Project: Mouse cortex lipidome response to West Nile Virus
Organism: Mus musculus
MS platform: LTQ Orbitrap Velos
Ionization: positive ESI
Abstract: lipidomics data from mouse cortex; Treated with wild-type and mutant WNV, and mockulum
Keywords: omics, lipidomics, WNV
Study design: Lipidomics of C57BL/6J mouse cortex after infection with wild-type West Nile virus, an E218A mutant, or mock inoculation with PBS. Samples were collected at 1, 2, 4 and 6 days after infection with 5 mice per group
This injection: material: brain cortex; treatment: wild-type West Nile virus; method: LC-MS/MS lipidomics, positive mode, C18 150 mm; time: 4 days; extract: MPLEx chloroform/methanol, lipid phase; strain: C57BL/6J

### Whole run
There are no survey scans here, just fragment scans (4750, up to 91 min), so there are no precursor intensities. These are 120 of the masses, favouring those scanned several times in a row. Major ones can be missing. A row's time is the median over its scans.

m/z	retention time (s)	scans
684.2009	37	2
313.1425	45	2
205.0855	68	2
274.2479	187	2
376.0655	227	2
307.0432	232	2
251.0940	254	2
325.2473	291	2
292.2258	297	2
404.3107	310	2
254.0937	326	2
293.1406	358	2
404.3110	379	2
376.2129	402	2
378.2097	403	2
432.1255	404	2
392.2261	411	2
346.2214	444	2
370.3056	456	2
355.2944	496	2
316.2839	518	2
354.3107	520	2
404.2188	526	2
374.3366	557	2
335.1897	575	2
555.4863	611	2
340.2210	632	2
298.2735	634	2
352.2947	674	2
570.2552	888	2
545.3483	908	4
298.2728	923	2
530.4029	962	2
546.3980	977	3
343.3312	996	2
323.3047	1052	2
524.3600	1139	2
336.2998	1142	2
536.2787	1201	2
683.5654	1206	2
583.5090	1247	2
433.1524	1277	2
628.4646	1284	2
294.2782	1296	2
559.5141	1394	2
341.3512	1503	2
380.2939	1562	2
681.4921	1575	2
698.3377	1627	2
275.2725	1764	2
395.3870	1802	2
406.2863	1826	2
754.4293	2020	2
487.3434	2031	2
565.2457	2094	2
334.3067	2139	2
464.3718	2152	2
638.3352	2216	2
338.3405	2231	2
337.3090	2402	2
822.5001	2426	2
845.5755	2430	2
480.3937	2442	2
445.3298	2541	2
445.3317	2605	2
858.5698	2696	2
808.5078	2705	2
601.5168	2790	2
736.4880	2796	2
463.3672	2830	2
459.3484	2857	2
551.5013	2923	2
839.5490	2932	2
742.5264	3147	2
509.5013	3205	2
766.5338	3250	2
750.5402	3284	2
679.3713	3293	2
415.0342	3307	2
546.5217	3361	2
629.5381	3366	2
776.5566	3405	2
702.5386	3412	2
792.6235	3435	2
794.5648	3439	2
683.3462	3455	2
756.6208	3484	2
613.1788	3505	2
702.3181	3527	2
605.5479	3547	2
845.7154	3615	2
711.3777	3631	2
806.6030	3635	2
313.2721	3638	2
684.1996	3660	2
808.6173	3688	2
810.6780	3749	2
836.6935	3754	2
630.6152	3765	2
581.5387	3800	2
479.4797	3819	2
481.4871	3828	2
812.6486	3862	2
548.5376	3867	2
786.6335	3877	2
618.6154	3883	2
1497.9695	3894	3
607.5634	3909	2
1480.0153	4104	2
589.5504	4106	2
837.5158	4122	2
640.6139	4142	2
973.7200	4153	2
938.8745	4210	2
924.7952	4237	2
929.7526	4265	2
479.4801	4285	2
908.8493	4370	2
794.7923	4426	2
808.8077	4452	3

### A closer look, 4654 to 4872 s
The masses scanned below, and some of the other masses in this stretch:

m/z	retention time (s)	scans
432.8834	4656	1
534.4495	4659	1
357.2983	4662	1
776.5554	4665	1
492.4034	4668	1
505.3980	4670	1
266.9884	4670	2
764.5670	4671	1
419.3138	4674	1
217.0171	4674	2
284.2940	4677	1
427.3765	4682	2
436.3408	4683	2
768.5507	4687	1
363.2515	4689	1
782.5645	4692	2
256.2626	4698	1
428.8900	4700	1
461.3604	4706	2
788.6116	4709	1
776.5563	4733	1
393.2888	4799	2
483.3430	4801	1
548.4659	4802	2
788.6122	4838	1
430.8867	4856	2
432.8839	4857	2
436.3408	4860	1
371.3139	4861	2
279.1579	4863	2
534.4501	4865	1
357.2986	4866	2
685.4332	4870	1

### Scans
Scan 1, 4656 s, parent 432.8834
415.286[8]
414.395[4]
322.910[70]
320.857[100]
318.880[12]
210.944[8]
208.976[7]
Likely inorganic or metal-containing ion. A better scan would help confirm this. (p = 0.78)

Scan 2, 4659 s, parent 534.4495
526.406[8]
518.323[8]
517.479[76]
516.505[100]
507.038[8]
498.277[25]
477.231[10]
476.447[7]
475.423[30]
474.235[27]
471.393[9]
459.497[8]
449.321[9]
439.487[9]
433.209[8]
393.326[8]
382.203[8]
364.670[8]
Best ion formula, uncertain: C33H60NO4+. A better scan would help confirm this. Much of the strong signal is not assigned to this ion.

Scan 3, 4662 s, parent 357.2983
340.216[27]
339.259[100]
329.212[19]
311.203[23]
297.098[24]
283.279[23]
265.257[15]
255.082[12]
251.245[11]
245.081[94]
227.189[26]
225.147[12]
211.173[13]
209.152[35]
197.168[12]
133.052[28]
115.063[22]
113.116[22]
Best ion formula, uncertain: C21H41O4+. A better scan would help confirm this. Much of the strong signal is not assigned to this ion.

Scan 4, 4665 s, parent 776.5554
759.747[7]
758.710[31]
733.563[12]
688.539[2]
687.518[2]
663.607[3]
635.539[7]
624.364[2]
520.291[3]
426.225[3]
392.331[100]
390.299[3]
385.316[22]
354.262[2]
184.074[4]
Tentatively the lipid PE 40:5 (C45H80NO8P, [M+H-H2O]+). A better scan would help confirm this. (p = 0.69).
Annotated peaks:
184.074 = C5H15NO4P+
392.331 = C28H42N+
635.539 = C43H71O3+

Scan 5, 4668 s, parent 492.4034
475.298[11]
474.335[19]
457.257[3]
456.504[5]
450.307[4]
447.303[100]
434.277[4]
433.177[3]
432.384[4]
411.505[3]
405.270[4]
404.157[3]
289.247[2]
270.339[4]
Best ion formula, uncertain: C30H54NO4+. A better scan would help confirm this. Much of the strong signal is not assigned to this ion.

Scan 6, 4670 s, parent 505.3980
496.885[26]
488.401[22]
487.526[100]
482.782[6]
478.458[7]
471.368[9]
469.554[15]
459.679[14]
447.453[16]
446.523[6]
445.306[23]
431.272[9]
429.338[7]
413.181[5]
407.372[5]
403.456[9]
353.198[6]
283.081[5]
Best ion formula, uncertain: C30H53N2O4+. A better scan would help confirm this. Much of the strong signal is not assigned to this ion.

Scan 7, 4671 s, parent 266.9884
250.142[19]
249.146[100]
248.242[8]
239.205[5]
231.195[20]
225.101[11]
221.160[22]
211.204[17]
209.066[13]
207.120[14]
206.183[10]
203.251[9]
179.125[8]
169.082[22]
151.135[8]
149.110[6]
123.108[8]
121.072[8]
Likely inorganic or metal-containing ion. A better scan would help confirm this. (p = 0.78)

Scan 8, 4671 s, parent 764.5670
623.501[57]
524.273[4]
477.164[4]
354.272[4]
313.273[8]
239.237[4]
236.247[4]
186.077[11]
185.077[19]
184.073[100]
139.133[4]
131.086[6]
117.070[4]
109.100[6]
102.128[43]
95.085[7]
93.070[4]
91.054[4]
Low-mass fragments fit 131.086 C10H11+, 102.128 C6H16N+, 95.085 C7H11+.

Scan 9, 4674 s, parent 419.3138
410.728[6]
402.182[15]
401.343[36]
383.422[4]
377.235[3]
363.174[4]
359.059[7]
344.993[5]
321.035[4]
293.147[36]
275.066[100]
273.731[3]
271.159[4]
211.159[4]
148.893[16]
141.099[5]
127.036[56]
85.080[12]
Ion formula C26H43O4+; adduct and structure open. A better scan would help confirm this. Much of the strong signal is not assigned to this ion.

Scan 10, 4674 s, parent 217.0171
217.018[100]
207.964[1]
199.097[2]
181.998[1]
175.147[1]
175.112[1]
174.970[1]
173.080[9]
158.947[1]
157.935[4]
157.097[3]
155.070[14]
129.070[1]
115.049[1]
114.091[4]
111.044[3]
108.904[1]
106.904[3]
No annotation.

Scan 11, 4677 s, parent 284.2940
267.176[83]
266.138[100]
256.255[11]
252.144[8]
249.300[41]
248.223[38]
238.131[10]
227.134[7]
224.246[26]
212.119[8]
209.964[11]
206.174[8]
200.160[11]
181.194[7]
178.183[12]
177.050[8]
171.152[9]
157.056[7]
Best ion formula, uncertain: C18H38NO+.

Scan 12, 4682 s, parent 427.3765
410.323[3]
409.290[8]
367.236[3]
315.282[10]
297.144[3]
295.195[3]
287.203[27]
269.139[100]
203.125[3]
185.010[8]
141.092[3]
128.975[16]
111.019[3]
Ion formula C26H51O4+; adduct and structure open. A better scan would help confirm this. Much of the strong signal is not assigned to this ion.

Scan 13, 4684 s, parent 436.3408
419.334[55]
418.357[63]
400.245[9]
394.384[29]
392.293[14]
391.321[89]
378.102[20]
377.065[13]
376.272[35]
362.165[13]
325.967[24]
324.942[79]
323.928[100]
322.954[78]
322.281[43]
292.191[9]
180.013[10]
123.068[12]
Best ion formula, uncertain: C26H46NO4+. Much of the strong signal is not assigned to this ion.

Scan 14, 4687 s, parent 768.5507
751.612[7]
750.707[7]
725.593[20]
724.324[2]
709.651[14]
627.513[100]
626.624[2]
Best ion formula, uncertain: C43H79NO8P+. (p = 0.53)

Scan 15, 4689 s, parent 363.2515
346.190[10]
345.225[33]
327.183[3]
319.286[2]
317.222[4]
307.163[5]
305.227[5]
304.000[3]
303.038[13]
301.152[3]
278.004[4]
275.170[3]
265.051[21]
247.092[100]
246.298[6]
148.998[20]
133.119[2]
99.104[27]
Ion formula C22H35O4+; adduct and structure open. A better scan would help confirm this. Much of the strong signal is not assigned to this ion.

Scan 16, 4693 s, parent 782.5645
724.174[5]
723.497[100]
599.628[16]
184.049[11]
Best ion formula, uncertain: C42H82NNaO8P+. A better scan would help confirm this.

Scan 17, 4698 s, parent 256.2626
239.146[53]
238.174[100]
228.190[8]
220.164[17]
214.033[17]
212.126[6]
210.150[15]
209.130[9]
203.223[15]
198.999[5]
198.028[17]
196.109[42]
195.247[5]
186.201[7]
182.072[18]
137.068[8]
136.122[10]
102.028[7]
Best ion formula, uncertain: C16H34NO+. Much of the strong signal is not assigned to this ion.

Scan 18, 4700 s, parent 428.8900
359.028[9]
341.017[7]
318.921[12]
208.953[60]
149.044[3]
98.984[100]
[M+H]+ of C9H15Cl6O4P; probably Tris(1,3-dichloro-2-propyl) phosphate, O=P(OC(CCl)CCl)(OC(CCl)CCl)OC(CCl)CCl or a near isomer. (p = 0.77).
Annotated peaks:
208.953 = C3H8Cl2O4P+
Possible structures for C9H15Cl6O4P [M+H]+ (probability):
Tris(1,3-dichloro-2-propyl) phosphate, O=P(OC(CCl)CCl)(OC(CCl)CCl)OC(CCl)CCl (0.49)
not listed (0.51)

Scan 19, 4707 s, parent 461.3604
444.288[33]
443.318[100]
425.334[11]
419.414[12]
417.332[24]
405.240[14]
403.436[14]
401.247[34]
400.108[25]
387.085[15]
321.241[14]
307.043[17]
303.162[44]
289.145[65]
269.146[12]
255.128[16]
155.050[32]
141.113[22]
Best ion formula, uncertain: C29H49O4+. A better scan would help confirm this. Much of the strong signal is not assigned to this ion.

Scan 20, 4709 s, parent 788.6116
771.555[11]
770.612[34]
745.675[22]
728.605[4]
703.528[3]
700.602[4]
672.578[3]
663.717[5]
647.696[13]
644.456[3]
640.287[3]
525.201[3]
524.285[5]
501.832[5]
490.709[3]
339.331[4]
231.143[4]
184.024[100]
Best ion formula, uncertain: C44H87NO8P+. (p = 0.57).
Annotated peaks:
184.024 = C7H6NO5+

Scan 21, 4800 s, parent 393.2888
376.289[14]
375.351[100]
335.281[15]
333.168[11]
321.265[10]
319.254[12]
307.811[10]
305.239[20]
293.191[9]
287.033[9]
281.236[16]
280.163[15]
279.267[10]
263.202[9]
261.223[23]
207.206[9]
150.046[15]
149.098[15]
No annotation.

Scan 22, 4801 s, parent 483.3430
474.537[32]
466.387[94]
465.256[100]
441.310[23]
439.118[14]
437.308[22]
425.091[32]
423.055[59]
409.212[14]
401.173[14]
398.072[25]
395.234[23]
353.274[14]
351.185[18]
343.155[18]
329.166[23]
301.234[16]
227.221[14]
Best ion formula, uncertain: C29H48NaO4+. Another ion of the same compound would help confirm this.

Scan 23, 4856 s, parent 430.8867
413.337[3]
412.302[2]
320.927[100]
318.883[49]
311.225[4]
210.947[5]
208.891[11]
Likely inorganic or metal-containing ion. A better scan would help confirm this. (p = 0.78)

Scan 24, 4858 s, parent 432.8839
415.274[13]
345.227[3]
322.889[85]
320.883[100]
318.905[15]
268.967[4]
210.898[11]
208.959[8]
Likely inorganic or metal-containing ion. A better scan would help confirm this. (p = 0.78)

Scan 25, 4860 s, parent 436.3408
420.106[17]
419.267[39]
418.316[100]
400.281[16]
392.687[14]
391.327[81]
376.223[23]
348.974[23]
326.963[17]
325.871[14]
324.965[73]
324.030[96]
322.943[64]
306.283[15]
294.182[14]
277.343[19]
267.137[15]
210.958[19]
Best ion formula, uncertain: C26H46NO4+. Much of the strong signal is not assigned to this ion.

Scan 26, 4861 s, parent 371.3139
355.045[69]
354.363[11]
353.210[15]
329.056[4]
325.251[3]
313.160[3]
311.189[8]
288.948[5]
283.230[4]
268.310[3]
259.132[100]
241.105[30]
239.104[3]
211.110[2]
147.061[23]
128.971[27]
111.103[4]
Ion formula C22H43O4+; adduct and structure open. A better scan would help confirm this. Much of the strong signal is not assigned to this ion.

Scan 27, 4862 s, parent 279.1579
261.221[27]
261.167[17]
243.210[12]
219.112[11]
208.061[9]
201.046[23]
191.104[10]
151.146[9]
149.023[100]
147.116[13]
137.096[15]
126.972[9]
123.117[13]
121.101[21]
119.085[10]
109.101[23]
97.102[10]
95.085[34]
Ion C16H23O4+, likely [M+H]+ of C16H22O4; structure open. (p = 0.92). Likely class: Benzene and substituted derivatives. A better scan would help confirm this.
Annotated peaks:
95.085 = C7H11+
97.102 = C7H13+
109.101 = C8H13+
119.085 = C9H11+
121.101 = C9H13+
123.117 = C9H15+
137.096 = C9H13O+
147.116 = C11H15+
149.023 = C8H5O3+

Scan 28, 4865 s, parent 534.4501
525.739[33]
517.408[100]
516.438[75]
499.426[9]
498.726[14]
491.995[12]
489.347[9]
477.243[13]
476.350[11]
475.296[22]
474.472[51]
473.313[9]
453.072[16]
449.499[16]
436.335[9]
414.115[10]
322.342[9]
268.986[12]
Best ion formula, uncertain: C33H60NO4+.

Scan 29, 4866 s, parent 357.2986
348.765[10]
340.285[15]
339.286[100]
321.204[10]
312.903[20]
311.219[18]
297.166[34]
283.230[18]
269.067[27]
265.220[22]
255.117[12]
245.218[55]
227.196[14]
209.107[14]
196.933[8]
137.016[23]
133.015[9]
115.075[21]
Best ion formula, uncertain: C21H41O4+. Much of the strong signal is not assigned to this ion.

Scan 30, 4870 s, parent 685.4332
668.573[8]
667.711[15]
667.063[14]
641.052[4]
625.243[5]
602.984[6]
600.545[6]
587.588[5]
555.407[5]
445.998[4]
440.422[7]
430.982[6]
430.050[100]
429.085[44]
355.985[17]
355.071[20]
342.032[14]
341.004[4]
Ion formula C42H63NaO4P+; adduct and structure open. Another ion of the same compound would help confirm this.

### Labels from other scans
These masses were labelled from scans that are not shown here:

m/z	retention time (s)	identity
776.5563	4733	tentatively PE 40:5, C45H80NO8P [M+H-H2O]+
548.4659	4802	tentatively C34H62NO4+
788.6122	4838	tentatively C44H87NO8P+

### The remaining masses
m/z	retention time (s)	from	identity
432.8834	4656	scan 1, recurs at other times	probably an inorganic or metal-containing ion (perhaps background, or a peak's tail)
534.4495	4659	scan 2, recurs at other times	tentatively C33H60NO4+ (the spectrum may be mixed) (perhaps background, or a peak's tail)
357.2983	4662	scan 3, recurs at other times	tentatively C21H41O4+ (the spectrum may be mixed) (perhaps background, or a peak's tail)
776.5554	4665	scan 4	tentatively PE 40:5, C45H80NO8P [M+H-H2O]+
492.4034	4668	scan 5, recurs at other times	tentatively C30H54NO4+ (the spectrum may be mixed) (perhaps background, or a peak's tail)
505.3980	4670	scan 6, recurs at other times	tentatively C30H53N2O4+ (the spectrum may be mixed) (perhaps background, or a peak's tail)
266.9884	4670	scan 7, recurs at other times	probably an inorganic or metal-containing ion (perhaps background, or a peak's tail)
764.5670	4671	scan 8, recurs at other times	unknown (perhaps background, or a peak's tail)
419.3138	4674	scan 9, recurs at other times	probably C26H43O4+ (the spectrum may be mixed) (perhaps background, or a peak's tail)
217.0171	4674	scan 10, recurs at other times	unknown (perhaps background, or a peak's tail)
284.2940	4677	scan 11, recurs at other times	tentatively C18H38NO+ (perhaps background, or a peak's tail)
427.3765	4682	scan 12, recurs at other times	probably C26H51O4+ (the spectrum may be mixed) (perhaps background, or a peak's tail)
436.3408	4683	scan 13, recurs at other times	tentatively C26H46NO4+ (the spectrum may be mixed) (perhaps background, or a peak's tail)
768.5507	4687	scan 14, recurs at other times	tentatively C43H79NO8P+ (perhaps background, or a peak's tail)
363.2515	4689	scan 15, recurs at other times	probably C22H35O4+ (the spectrum may be mixed) (perhaps background, or a peak's tail)
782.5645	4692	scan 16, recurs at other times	tentatively C42H82NNaO8P+ (perhaps background, or a peak's tail)
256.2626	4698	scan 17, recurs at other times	tentatively C16H34NO+ (the spectrum may be mixed) (perhaps background, or a peak's tail)
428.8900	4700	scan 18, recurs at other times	likely Tris(1,3-dichloro-2-propyl) phosphate or an isomer, C9H15Cl6O4P [M+H]+, usually a lab contaminant (perhaps background, or a peak's tail)
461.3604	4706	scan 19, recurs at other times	tentatively C29H49O4+ (the spectrum may be mixed) (perhaps background, or a peak's tail)
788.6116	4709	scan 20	tentatively C44H87NO8P+
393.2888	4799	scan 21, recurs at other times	unknown (perhaps background, or a peak's tail)
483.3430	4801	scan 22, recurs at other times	tentatively C29H48NaO4+ (perhaps background, or a peak's tail)
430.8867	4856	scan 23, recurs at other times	probably an inorganic or metal-containing ion (perhaps background, or a peak's tail)
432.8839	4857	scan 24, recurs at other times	probably an inorganic or metal-containing ion (perhaps background, or a peak's tail)
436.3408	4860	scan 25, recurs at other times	tentatively C26H46NO4+ (the spectrum may be mixed) (perhaps background, or a peak's tail)
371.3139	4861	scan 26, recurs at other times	probably C22H43O4+ (the spectrum may be mixed) (perhaps background, or a peak's tail)
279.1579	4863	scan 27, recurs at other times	probably C16H22O4 [M+H]+ (perhaps background, or a peak's tail)
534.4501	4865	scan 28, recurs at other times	tentatively C33H60NO4+ (perhaps background, or a peak's tail)
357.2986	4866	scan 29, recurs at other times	tentatively C21H41O4+ (the spectrum may be mixed) (perhaps background, or a peak's tail)
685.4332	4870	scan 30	probably C42H63NaO4P+